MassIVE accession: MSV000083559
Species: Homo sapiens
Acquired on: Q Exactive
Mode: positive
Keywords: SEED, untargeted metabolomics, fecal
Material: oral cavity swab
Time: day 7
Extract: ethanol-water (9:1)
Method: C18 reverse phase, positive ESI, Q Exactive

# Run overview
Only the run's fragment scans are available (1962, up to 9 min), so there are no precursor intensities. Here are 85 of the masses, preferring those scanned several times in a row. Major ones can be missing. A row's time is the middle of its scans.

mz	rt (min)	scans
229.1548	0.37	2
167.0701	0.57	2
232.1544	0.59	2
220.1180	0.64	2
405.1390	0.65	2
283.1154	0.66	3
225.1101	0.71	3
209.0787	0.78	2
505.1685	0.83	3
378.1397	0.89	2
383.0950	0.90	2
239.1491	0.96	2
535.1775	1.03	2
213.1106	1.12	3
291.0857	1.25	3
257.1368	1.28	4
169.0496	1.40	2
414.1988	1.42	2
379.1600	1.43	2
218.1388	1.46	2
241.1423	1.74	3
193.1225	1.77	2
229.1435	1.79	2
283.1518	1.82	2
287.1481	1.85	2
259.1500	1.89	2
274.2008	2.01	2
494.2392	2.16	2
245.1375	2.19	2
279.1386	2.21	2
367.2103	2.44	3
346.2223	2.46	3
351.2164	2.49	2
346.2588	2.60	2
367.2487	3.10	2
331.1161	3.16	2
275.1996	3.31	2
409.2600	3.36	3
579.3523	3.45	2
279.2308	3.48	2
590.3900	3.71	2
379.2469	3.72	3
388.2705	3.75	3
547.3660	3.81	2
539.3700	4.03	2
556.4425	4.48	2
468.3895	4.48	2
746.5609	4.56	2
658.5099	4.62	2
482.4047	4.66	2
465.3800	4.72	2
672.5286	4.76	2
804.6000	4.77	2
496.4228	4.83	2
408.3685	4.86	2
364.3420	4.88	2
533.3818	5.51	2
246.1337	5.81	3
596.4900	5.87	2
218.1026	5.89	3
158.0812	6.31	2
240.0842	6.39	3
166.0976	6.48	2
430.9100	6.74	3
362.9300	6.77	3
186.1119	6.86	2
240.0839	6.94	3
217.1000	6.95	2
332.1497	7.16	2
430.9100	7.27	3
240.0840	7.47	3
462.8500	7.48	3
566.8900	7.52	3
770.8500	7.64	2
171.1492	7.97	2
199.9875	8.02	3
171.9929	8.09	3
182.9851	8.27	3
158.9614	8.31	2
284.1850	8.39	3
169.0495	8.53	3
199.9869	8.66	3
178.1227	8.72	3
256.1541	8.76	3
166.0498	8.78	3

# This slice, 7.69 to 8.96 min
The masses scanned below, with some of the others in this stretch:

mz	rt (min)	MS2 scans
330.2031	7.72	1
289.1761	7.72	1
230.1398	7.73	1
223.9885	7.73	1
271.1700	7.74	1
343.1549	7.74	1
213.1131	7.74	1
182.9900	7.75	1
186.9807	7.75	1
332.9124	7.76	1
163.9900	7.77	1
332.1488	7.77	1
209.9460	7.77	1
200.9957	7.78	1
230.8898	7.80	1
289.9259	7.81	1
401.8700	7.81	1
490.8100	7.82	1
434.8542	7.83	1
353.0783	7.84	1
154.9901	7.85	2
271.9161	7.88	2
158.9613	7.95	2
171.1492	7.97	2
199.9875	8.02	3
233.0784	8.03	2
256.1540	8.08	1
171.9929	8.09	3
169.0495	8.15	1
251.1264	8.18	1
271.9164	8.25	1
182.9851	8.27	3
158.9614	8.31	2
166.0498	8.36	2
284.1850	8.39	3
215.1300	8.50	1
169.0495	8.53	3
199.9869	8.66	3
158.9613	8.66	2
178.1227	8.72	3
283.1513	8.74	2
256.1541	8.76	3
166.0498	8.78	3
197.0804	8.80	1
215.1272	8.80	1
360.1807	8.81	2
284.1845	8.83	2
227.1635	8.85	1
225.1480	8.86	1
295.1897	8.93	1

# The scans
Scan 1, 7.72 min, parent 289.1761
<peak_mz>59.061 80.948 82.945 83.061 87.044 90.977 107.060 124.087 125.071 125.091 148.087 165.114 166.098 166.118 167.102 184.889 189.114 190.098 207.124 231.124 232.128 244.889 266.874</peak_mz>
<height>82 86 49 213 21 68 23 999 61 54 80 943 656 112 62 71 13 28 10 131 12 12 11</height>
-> Low-mass fragments fit 83.061 C4H7N2+, 59.061 C2H7N2+. No confident formula. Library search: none.

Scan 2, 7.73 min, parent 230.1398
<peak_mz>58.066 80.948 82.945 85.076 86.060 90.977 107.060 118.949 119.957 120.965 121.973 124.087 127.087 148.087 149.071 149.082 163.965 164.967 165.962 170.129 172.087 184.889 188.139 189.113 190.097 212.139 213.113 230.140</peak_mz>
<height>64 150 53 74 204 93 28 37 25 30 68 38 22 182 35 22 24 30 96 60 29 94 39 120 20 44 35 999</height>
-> Ion formula C12H16N5+; adduct and structure open.

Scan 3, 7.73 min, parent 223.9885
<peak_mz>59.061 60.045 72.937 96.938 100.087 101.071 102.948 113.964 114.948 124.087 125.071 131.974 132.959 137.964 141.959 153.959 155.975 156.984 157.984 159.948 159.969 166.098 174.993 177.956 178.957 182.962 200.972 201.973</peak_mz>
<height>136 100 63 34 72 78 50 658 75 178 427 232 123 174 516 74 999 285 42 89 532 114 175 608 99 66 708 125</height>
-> Reads as inorganic or metal-containing ion.

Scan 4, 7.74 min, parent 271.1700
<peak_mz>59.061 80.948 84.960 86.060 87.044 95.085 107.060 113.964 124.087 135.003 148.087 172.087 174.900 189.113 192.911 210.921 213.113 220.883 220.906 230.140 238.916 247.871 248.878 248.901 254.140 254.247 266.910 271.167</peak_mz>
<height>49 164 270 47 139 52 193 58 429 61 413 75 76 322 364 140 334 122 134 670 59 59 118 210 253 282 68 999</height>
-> Tentative composition C18H23O2+. The call may need more than this one scan. Some main peaks are unassigned, so the spectrum may be mixed.

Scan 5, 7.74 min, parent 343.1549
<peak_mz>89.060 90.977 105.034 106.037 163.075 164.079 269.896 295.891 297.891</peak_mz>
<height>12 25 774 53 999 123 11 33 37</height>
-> Tentatively Di(propylene glycol) dibenzoate, CC(COCC(C)OC(=O)c1ccccc1)OC(=O)c1ccccc1 (C20H22O5, [M+H]+).
Peak formulas, by exact mass:
- 105.034 C7H5O+
- 163.075 C10H11O2+
Ranked candidates for C20H22O5 [M+H]+:
- 0.61 Di(propylene glycol) dibenzoate, CC(COCC(C)OC(=O)c1ccccc1)OC(=O)c1ccccc1
- 0.11 2-(2-benzoyloxypropoxy)propyl benzoate, CC(COC(=O)c1ccccc1)OCC(C)OC(=O)c1ccccc1
- 0.10 3-(3-benzoyloxypropoxy)propyl benzoate, O=C(OCCCOCCCOC(=O)c1ccccc1)c1ccccc1
- 0.09 2-(1-benzoyloxypropan-2-yloxy)propyl benzoate, CC(COC(=O)c1ccccc1)OC(C)COC(=O)c1ccccc1
- 0.09 something else

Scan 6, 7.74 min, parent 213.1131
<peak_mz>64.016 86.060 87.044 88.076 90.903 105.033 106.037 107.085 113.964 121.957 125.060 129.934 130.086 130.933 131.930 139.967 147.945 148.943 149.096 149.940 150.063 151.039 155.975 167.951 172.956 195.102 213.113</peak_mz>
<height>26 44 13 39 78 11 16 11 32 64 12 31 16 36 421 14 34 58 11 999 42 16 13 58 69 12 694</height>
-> Reads as inorganic or metal-containing ion.

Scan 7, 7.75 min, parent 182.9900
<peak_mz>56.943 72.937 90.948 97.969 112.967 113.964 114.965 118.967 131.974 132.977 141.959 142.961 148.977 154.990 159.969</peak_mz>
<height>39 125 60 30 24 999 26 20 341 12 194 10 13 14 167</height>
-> Reads as inorganic or metal-containing ion.

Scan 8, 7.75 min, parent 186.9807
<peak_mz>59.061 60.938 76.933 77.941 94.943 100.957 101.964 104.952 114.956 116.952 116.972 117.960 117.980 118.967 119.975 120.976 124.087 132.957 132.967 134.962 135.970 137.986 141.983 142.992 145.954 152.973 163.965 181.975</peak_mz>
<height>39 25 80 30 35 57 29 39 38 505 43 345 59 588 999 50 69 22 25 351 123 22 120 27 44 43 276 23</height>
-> Reads as inorganic or metal-containing ion.

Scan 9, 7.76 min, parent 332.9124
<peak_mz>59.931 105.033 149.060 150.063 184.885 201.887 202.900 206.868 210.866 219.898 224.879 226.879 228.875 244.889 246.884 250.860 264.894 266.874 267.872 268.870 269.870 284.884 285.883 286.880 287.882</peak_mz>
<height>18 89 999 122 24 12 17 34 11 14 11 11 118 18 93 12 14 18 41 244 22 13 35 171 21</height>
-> Reads as inorganic or metal-containing ion.

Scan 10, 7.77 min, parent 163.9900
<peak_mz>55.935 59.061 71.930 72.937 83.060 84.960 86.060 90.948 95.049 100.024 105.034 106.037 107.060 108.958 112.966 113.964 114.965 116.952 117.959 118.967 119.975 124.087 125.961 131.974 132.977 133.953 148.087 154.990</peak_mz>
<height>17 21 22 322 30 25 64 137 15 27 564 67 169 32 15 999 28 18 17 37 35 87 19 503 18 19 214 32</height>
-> Reads as inorganic or metal-containing ion.

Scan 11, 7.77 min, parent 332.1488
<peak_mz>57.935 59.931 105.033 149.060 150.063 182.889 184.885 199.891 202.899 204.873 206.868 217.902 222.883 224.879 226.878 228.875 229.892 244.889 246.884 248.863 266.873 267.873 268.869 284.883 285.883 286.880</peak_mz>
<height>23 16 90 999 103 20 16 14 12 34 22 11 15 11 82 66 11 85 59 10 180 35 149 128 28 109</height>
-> Tentative composition C18H22NO5+. Another ion of the same compound would help confirm this.
Peak formulas, by exact mass:
- 105.033 C7H5O+
- 149.060 C9H9O2+

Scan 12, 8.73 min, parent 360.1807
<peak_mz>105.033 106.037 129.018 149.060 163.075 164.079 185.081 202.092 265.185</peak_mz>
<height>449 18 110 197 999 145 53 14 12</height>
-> C20H26NO5+; most likely C20H22O5 as [M+NH4]+. No structure assigned.
Peak formulas, by exact mass:
- 105.033 C7H5O+
- 129.018 C5H5O4+
- 149.060 C9H9O2+
- 163.075 C10H11O2+
- 185.081 C9H13O4+

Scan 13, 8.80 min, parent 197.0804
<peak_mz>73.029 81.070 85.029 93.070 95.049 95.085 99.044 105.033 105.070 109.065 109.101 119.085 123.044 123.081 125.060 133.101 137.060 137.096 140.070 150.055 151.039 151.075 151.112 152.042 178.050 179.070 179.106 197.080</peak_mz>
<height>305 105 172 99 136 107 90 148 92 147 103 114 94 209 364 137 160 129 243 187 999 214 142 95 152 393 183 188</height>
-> C10H13O4+; most likely C10H12O4 as [M+H]+. No structure assigned.
Peak formulas, by exact mass:
- 73.029 C3H5O2+
- 81.070 C6H9+
- 85.029 C4H5O2+
- 93.070 C7H9+
- 95.049 C6H7O+
- 95.085 C7H11+
- 99.044 C5H7O2+ (loss of C5H6O2)
- 105.033 C7H5O+ (loss of C3H8O3)
- 105.070 C8H9+ (loss of C2H4O4)
- 109.065 C7H9O+ (loss of C3H4O3)
- 109.101 C8H13+ (loss of C2O4)
- 119.085 C9H11+ (loss of CH2O4)
- 123.044 C7H7O2+ (loss of C3H6O2)
- 125.060 C7H9O2+ (loss of C3H4O2)
- 137.060 C8H9O2+ (loss of C2H4O2)
- 151.039 C8H7O3+ (loss of C2H6O)
- 151.075 C9H11O2+ (loss of CH2O2)
- 179.070 C10H11O3+ (loss of H2O)
- 197.080 precursor

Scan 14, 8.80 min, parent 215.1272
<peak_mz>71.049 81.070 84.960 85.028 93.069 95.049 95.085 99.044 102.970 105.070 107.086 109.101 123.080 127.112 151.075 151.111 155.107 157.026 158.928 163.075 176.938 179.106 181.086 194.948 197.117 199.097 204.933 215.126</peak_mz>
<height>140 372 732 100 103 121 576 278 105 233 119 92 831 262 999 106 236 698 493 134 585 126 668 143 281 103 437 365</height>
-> Ion formula C11H19O4+; adduct and structure open. Another ion of the same compound would help confirm this.
Peak formulas, by exact mass:
- 71.049 C4H7O+
- 81.070 C6H9+
- 85.028 C4H5O2+
- 93.069 C7H9+
- 95.049 C6H7O+
- 95.085 C7H11+
- 99.044 C5H7O2+
- 105.070 C8H9+
- 107.086 C8H11+
- 109.101 C8H13+
- 127.112 C8H15O+ (loss of C3H4O3)
- 151.075 C9H11O2+
- 151.111 C10H15O+ (loss of CH2O2 + H2O)
- 155.107 C9H15O2+ (loss of C2H4O2)
- 163.075 C10H11O2+
- 179.106 C11H15O2+ (loss of 2 H2O)
- 181.086 C10H13O3+
- 197.117 C11H17O3+ (loss of H2O)
- 199.097 C10H15O4+ (loss of CH4)
- 215.126 precursor

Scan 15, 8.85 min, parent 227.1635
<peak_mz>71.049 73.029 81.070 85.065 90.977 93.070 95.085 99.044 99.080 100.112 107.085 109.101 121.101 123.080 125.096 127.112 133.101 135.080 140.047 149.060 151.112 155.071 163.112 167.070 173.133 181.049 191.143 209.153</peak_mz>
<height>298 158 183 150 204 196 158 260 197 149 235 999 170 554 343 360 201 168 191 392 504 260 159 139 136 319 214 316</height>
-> C13H23O3+; most likely C13H22O3 as [M+H]+. No structure assigned.
Peak formulas, by exact mass:
- 71.049 C4H7O+
- 73.029 C3H5O2+
- 81.070 C6H9+
- 85.065 C5H9O+
- 93.070 C7H9+
- 95.085 C7H11+
- 99.044 C5H7O2+
- 99.080 C6H11O+
- 107.085 C8H11+
- 109.101 C8H13+
- 127.112 C8H15O+
- 151.112 C10H15O+ (loss of C3H8O2)
- 155.071 C8H11O3+ (loss of C5H12)
- 163.112 C11H15O+
- 173.133 C13H17+ (loss of 3 H2O)
- 191.143 C13H19O+ (loss of 2 H2O)
- 209.153 C13H21O2+ (loss of H2O)

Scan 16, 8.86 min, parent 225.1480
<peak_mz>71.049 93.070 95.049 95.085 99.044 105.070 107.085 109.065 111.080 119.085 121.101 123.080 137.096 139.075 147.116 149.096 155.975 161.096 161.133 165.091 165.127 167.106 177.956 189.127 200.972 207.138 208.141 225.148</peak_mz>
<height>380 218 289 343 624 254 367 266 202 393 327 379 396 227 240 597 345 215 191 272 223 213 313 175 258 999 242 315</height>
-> Ion formula C13H21O3+; adduct and structure open.
Peak formulas, by exact mass:
- 71.049 C4H7O+
- 93.070 C7H9+
- 95.049 C6H7O+
- 95.085 C7H11+
- 99.044 C5H7O2+
- 105.070 C8H9+
- 107.085 C8H11+
- 109.065 C7H9O+
- 111.080 C7H11O+
- 119.085 C9H11+
- 137.096 C9H13O+ (loss of C4H8O2)
- 139.075 C8H11O2+ (loss of C5H10O)
- 147.116 C11H15+ (loss of C2H6O3)
- 149.096 C10H13O+ (loss of C3H8O2)
- 161.096 C11H13O+
- 161.133 C12H17+ (loss of CH2O2 + H2O)
- 165.091 C10H13O2+ (loss of C3H8O)
- 165.127 C11H17O+ (loss of C2H4O2)
- 167.106 C10H15O2+ (loss of C3H6O)
- 189.127 C13H17O+ (loss of 2 H2O)
- 207.138 C13H19O2+ (loss of H2O)
- 225.148 precursor

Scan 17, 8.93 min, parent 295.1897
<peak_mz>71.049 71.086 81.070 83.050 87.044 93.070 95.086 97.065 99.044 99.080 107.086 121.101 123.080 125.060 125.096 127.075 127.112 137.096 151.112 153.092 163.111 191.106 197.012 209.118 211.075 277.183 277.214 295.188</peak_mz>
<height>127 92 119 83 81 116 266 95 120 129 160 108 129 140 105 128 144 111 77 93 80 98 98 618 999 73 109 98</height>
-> C17H27O4+; most likely C17H26O4 as [M+H]+. No structure assigned.
Peak formulas, by exact mass:
- 71.049 C4H7O+
- 71.086 C5H11+
- 81.070 C6H9+
- 83.050 C5H7O+
- 87.044 C4H7O2+
- 93.070 C7H9+
- 95.086 C7H11+
- 97.065 C6H9O+
- 99.044 C5H7O2+
- 99.080 C6H11O+
- 107.086 C8H11+
- 125.060 C7H9O2+
- 127.075 C7H11O2+
- 127.112 C8H15O+
- 137.096 C9H13O+
- 151.112 C10H15O+
- 153.092 C9H13O2+
- 163.111 C11H15O+
- 191.106 C12H15O2+
- 209.118 C12H17O3+ (loss of C5H10O)
- 295.188 precursor

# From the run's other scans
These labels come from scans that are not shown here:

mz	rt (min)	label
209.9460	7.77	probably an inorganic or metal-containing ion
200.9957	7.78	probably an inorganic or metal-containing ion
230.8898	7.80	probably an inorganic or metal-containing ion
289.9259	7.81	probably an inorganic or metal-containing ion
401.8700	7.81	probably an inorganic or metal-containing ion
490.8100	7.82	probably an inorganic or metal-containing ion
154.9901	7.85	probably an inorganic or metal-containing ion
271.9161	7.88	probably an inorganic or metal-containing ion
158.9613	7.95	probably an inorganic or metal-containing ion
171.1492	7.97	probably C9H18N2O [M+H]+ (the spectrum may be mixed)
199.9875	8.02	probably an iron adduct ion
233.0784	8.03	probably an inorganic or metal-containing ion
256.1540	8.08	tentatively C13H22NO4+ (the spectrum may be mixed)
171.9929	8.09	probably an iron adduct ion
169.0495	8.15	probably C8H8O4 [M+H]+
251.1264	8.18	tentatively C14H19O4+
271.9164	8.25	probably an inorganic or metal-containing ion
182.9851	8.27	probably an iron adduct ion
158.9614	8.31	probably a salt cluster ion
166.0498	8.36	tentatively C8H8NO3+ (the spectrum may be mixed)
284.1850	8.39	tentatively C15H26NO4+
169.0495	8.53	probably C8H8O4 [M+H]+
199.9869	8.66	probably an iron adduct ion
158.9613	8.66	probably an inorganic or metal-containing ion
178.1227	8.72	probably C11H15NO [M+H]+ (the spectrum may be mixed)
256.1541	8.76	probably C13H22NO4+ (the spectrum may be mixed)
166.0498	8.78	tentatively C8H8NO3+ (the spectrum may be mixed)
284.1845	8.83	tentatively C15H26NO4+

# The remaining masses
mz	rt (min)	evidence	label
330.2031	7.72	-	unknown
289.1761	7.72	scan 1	unknown
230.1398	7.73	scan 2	probably C12H16N5+
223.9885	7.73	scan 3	probably an inorganic or metal-containing ion
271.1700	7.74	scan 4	tentatively C18H23O2+ (the spectrum may be mixed)
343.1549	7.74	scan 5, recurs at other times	tentatively Di(propylene glycol) dibenzoate, C20H22O5 [M+H]+, usually a lab contaminant (perhaps background, or a peak's tail)
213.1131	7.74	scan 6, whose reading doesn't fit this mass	unknown
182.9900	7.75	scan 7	probably an inorganic or metal-containing ion
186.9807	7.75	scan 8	probably an inorganic or metal-containing ion
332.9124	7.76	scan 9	probably an inorganic or metal-containing ion
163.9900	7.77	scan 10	probably an inorganic or metal-containing ion
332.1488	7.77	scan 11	tentatively C18H22NO5+
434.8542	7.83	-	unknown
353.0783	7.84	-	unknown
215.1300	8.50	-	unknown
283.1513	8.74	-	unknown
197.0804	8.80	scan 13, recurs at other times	probably C10H12O4 [M+H]+ (perhaps background, or a peak's tail)
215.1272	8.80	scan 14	probably C11H19O4+
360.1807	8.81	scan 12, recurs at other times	probably C20H22O5 [M+NH4]+ (perhaps background, or a peak's tail)
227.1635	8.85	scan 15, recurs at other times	probably C13H22O3 [M+H]+ (perhaps background, or a peak's tail)
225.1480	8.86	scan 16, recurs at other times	C13H21O3+ (perhaps background, or a peak's tail)
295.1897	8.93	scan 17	probably C17H26O4 [M+H]+